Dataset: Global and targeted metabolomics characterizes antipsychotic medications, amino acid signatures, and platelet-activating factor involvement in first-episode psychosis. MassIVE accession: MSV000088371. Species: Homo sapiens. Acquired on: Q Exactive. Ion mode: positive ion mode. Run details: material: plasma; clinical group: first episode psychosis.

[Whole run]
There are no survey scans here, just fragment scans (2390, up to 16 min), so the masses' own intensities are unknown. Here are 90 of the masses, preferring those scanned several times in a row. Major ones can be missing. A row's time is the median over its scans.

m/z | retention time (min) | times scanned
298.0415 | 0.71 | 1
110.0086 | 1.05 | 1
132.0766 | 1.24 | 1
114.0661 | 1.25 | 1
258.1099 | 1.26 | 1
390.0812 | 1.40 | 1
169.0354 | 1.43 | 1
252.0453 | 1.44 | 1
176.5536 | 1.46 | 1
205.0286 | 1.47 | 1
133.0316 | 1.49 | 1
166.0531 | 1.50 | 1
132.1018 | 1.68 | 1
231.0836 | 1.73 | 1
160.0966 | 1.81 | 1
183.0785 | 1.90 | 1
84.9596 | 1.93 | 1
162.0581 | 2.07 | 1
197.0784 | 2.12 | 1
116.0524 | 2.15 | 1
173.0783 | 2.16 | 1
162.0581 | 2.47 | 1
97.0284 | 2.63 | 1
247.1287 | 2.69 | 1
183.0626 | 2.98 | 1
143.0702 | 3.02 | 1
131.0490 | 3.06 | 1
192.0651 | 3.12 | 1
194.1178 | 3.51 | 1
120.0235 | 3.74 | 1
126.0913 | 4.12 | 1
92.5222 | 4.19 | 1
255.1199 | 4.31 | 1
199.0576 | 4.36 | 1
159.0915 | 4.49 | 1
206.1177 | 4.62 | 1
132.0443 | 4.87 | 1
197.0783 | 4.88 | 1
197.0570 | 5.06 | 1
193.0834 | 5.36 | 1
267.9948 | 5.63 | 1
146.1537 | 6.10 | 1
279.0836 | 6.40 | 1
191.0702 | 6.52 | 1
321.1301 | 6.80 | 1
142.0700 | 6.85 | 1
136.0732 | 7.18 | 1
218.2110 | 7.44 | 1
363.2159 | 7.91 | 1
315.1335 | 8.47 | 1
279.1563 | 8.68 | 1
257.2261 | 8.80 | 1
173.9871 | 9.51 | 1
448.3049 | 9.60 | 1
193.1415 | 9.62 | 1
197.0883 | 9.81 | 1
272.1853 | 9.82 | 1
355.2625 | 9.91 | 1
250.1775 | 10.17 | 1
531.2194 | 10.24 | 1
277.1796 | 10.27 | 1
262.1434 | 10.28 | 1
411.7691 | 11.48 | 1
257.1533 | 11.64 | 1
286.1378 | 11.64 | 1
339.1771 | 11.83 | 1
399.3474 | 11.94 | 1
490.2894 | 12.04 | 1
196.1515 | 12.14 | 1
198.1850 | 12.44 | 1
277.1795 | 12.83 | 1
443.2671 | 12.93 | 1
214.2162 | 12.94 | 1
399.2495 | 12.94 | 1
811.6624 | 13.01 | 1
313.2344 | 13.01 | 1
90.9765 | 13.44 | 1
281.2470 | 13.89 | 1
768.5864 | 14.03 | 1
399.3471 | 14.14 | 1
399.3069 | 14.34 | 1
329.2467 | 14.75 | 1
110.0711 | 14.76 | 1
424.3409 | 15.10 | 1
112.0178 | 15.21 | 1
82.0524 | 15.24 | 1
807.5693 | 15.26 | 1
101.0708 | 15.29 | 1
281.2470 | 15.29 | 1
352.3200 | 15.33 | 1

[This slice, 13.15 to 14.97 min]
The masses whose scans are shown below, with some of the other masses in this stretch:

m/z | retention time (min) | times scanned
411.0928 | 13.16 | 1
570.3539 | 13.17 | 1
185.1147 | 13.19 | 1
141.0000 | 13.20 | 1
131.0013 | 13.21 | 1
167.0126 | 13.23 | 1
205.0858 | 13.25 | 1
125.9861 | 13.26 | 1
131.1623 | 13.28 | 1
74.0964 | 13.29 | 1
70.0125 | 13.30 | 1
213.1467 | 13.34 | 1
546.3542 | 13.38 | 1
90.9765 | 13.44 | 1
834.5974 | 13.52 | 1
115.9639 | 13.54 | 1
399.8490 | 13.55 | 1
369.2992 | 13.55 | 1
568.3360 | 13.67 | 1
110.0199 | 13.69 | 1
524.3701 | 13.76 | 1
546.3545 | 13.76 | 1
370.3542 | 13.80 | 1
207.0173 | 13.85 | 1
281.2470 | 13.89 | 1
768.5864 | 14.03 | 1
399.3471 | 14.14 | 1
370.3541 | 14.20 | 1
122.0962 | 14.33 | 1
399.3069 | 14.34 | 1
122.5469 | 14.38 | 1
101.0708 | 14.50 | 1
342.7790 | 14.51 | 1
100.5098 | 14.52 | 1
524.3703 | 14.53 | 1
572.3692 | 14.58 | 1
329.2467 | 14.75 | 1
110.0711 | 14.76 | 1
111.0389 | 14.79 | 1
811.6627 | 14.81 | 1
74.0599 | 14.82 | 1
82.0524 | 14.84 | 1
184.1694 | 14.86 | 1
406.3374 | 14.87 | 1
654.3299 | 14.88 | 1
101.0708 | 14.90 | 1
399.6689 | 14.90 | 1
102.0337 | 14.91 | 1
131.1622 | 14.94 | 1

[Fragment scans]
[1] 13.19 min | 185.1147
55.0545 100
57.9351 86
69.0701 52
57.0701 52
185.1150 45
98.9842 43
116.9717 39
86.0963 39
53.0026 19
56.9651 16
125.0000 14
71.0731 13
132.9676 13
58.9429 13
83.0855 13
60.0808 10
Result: Small ions: 60.0808 C3H10N+, 57.0701 C4H9+.

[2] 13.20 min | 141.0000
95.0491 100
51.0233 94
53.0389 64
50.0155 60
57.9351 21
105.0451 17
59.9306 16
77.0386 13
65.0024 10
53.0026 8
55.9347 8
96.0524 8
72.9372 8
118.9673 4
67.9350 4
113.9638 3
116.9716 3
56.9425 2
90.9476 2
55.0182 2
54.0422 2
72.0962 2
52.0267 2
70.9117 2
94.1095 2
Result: Composition C6H5O2S+; not identified further.
Fragment ions:
77.0386 C6H5+ (O2S lost)
65.0024 C4HO+ (C2H4OS lost)
53.0389 C4H5+ (C2O2S lost)
53.0026 C3HO+ (C3H4OS lost)
51.0233 C4H3+ (C2H2O2S lost)
50.0155 C4H2+•

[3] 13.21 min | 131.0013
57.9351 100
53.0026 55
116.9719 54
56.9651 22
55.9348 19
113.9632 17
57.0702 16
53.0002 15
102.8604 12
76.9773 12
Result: Likely inorganic or metal-containing ion.

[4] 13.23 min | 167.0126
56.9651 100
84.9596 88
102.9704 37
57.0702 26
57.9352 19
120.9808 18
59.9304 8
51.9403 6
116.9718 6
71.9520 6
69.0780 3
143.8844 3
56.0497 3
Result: Likely inorganic or metal-containing ion.

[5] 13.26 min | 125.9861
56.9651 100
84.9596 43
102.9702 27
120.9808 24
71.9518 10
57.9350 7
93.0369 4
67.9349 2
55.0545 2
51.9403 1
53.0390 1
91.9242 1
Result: Likely inorganic or metal-containing ion.

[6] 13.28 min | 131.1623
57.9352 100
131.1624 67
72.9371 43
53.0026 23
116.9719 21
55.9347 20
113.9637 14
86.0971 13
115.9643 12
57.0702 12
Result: Likely inorganic or metal-containing ion.

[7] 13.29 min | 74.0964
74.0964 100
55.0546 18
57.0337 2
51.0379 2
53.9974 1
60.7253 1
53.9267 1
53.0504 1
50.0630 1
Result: Composition C4H12N+; not identified further. This scan alone may not settle the call.

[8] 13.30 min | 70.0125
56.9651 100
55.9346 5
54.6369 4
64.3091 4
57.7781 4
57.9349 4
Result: Likely inorganic or metal-containing ion.

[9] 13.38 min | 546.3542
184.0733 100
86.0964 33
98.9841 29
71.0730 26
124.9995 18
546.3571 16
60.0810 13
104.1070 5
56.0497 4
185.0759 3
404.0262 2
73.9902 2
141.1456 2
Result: Composition C26H54NNaO7P+; not identified further. Another ion of the same compound would help confirm this.
Fragment ions:
546.3571 C26H54NNaO7P+ precursor
104.1070 C5H14NO+
86.0964 C5H12N+
60.0810 C3H10N+

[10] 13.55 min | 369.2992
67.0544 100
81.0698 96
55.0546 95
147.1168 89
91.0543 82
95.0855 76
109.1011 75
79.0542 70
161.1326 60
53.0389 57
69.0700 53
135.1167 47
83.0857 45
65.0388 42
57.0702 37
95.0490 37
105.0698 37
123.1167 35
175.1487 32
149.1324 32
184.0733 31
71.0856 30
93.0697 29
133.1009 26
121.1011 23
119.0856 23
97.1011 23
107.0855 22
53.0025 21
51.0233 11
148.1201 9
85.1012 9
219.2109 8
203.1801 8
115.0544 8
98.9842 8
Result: Level 4: C22H40O4 | [M+H]+.
Fragment ions:
219.2109 C16H27+
175.1487 C13H19+
161.1326 C12H17+
149.1324 C11H17+
147.1168 C11H15+
135.1167 C10H15+
133.1009 C10H13+
123.1167 C9H15+
121.1011 C9H13+
119.0856 C9H11+
115.0544 C9H7+
109.1011 C8H13+
107.0855 C8H11+
105.0698 C8H9+
97.1011 C7H13+
95.0855 C7H11+
95.0490 C6H7O+
93.0697 C7H9+
91.0543 C7H7+
85.1012 C6H13+
83.0857 C6H11+
81.0698 C6H9+
79.0542 C6H7+
71.0856 C5H11+
69.0700 C5H9+
67.0544 C5H7+
65.0388 C5H5+
57.0702 C4H9+
55.0546 C4H7+
53.0389 C4H5+
53.0025 C3HO+
51.0233 C4H3+

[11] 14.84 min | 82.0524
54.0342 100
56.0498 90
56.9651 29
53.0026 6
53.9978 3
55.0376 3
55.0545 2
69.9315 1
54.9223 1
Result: Small ions: 54.0342 C3H4N+.

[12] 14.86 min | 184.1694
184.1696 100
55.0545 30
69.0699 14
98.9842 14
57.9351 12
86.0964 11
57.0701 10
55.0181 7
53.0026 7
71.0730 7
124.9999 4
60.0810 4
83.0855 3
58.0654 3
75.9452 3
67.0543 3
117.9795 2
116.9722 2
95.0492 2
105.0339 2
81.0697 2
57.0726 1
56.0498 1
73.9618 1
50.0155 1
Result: Ion formula probably C11H22NO+.
Fragment ions:
184.1696 C11H22NO+ precursor
95.0492 C6H7O+
86.0964 C5H12N+ (C6H10O lost)
83.0855 C6H11+
81.0697 C6H9+
69.0699 C5H9+
67.0543 C5H7+
60.0810 C3H10N+
58.0654 C3H8N+
57.0701 C4H9+
56.0498 C3H6N+
55.0545 C4H7+
55.0181 C3H3O+
53.0026 C3HO+

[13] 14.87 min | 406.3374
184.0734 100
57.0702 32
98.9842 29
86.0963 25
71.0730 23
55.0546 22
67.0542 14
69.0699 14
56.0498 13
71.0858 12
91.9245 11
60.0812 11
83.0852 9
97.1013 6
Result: Small ions: 97.1013 C7H13+, 86.0963 C5H12N+, 83.0852 C6H11+, 71.0858 C5H11+, 69.0699 C5H9+, 67.0542 C5H7+, 60.0812 C3H10N+, 57.0702 C4H9+, 56.0498 C3H6N+, 55.0546 C4H7+.

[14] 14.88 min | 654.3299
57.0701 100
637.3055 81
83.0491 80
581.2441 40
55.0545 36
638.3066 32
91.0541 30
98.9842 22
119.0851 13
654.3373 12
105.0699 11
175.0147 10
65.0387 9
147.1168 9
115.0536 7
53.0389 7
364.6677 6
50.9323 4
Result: [M+NH4]+ of C33H50O8P2; best candidate, uncertain: CC(C)(C)c1ccc(OP2(=O)OCC3(CO2)COP(=O)(Oc2ccc(C(C)(C)C)cc2C(C)(C)C)OC3)c(C(C)(C)C)c1.
Structure candidates for C33H50O8P2 [M+NH4]+, most likely first:
CC(C)(C)c1ccc(OP2(=O)OCC3(CO2)COP(=O)(Oc2ccc(C(C)(C)C)cc2C(C)(C)C)OC3)c(C(C)(C)C)c1: 65%
other: 35%
Fragment ions:
654.3373 C33H54NO8P2+ precursor
637.3055 C33H51O8P2+ (NH3 lost)
581.2441 C29H43O8P2+ (C4H11N lost)
175.0147 C6H8O4P+
147.1168 C11H15+
119.0851 C9H11+
115.0536 C9H7+
105.0699 C8H9+
98.9842 H4O4P+
91.0541 C7H7+
83.0491 C5H7O+
65.0387 C5H5+
57.0701 C4H9+
55.0545 C4H7+
53.0389 C4H5+

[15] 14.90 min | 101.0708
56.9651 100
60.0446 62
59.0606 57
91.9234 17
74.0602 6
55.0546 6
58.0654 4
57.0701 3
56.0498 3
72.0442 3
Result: Composition C4H9N2O+; not identified further.
Fragment ions:
74.0602 C3H8NO+ (HCN lost)
60.0446 C2H6NO+ (C2H3N lost)
59.0606 C2H7N2+ (C2H2O lost)
58.0654 C3H8N+ (HNCO lost)

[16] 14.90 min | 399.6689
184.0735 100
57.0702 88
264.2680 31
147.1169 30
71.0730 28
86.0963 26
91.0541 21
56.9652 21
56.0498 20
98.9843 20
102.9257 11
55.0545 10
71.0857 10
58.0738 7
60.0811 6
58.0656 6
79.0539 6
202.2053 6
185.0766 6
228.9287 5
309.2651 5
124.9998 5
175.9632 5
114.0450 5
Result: Small ions: 147.1169 C11H15+, 91.0541 C7H7+, 86.0963 C5H12N+, 79.0539 C6H7+, 71.0857 C5H11+, 60.0811 C3H10N+, 58.0656 C3H8N+, 57.0702 C4H9+, 56.0498 C3H6N+, 55.0545 C4H7+. Possible markers: 91.0541 (benzyl or tropylium).

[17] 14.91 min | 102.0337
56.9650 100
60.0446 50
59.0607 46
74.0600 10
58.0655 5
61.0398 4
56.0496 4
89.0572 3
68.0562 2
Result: No annotation.

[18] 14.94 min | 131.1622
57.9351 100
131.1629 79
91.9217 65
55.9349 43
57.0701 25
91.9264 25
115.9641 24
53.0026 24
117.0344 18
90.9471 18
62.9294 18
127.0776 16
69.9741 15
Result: Ion formula probably C8H20N+. The selected precursor is its M+1 isotope peak.

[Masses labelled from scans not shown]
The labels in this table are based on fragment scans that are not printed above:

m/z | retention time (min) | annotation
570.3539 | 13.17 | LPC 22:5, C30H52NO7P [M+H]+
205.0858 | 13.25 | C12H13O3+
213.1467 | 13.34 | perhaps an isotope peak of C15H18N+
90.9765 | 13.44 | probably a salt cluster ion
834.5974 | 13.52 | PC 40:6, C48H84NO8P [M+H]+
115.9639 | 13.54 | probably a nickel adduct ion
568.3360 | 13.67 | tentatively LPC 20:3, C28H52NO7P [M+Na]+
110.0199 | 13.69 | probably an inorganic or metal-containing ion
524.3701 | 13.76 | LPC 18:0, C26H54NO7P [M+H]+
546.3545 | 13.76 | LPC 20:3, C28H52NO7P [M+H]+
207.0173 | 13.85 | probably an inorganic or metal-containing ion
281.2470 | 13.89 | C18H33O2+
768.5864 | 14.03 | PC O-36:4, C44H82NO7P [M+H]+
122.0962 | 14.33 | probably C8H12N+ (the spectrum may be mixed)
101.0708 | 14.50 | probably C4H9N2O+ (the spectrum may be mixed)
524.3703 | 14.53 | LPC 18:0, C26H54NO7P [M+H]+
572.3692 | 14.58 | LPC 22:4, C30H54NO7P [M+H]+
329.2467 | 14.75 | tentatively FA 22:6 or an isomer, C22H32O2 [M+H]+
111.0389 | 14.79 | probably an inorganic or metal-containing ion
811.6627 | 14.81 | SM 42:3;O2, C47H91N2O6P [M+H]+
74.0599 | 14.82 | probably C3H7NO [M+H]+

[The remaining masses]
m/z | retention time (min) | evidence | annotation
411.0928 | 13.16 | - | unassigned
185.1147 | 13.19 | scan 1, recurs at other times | unassigned (perhaps background, or a peak's tail)
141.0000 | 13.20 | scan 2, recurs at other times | C6H5O2S+ (perhaps background, or a peak's tail)
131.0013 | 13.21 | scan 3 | probably an inorganic or metal-containing ion
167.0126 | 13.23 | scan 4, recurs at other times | probably an inorganic or metal-containing ion (perhaps background, or a peak's tail)
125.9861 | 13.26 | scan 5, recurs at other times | probably an inorganic or metal-containing ion (perhaps background, or a peak's tail)
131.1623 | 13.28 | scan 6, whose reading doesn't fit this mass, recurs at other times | unassigned (perhaps background, or a peak's tail)
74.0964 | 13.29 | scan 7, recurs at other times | probably C4H12N+ (perhaps background, or a peak's tail)
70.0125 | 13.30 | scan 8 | probably an inorganic or metal-containing ion
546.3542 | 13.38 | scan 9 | probably C26H54NNaO7P+
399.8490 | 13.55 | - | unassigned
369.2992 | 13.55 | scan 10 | probably C22H40O4 [M+H]+
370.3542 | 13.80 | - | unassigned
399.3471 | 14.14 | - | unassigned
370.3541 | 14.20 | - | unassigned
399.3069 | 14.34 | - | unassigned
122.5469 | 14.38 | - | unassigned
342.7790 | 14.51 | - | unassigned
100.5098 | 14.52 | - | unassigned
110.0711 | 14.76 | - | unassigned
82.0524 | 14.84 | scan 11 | unassigned
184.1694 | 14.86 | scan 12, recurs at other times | tentatively C11H22NO+ (perhaps background, or a peak's tail)
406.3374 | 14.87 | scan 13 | unassigned
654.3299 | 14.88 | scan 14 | tentatively CC(C)(C)c1ccc(OP2(=O)OCC3(CO2)COP(=O)(Oc2ccc(C(C)(C)C)cc2C(C)(C)C)OC3)c(C(C)(C)C)c1, C33H50O8P2 [M+NH4]+, usually a lab contaminant
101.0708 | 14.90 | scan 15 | C4H9N2O+
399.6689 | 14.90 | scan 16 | unassigned
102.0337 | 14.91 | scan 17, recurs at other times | unassigned (perhaps background, or a peak's tail)
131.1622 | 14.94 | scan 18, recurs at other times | perhaps an isotope peak of C8H20N+ (perhaps background, or a peak's tail)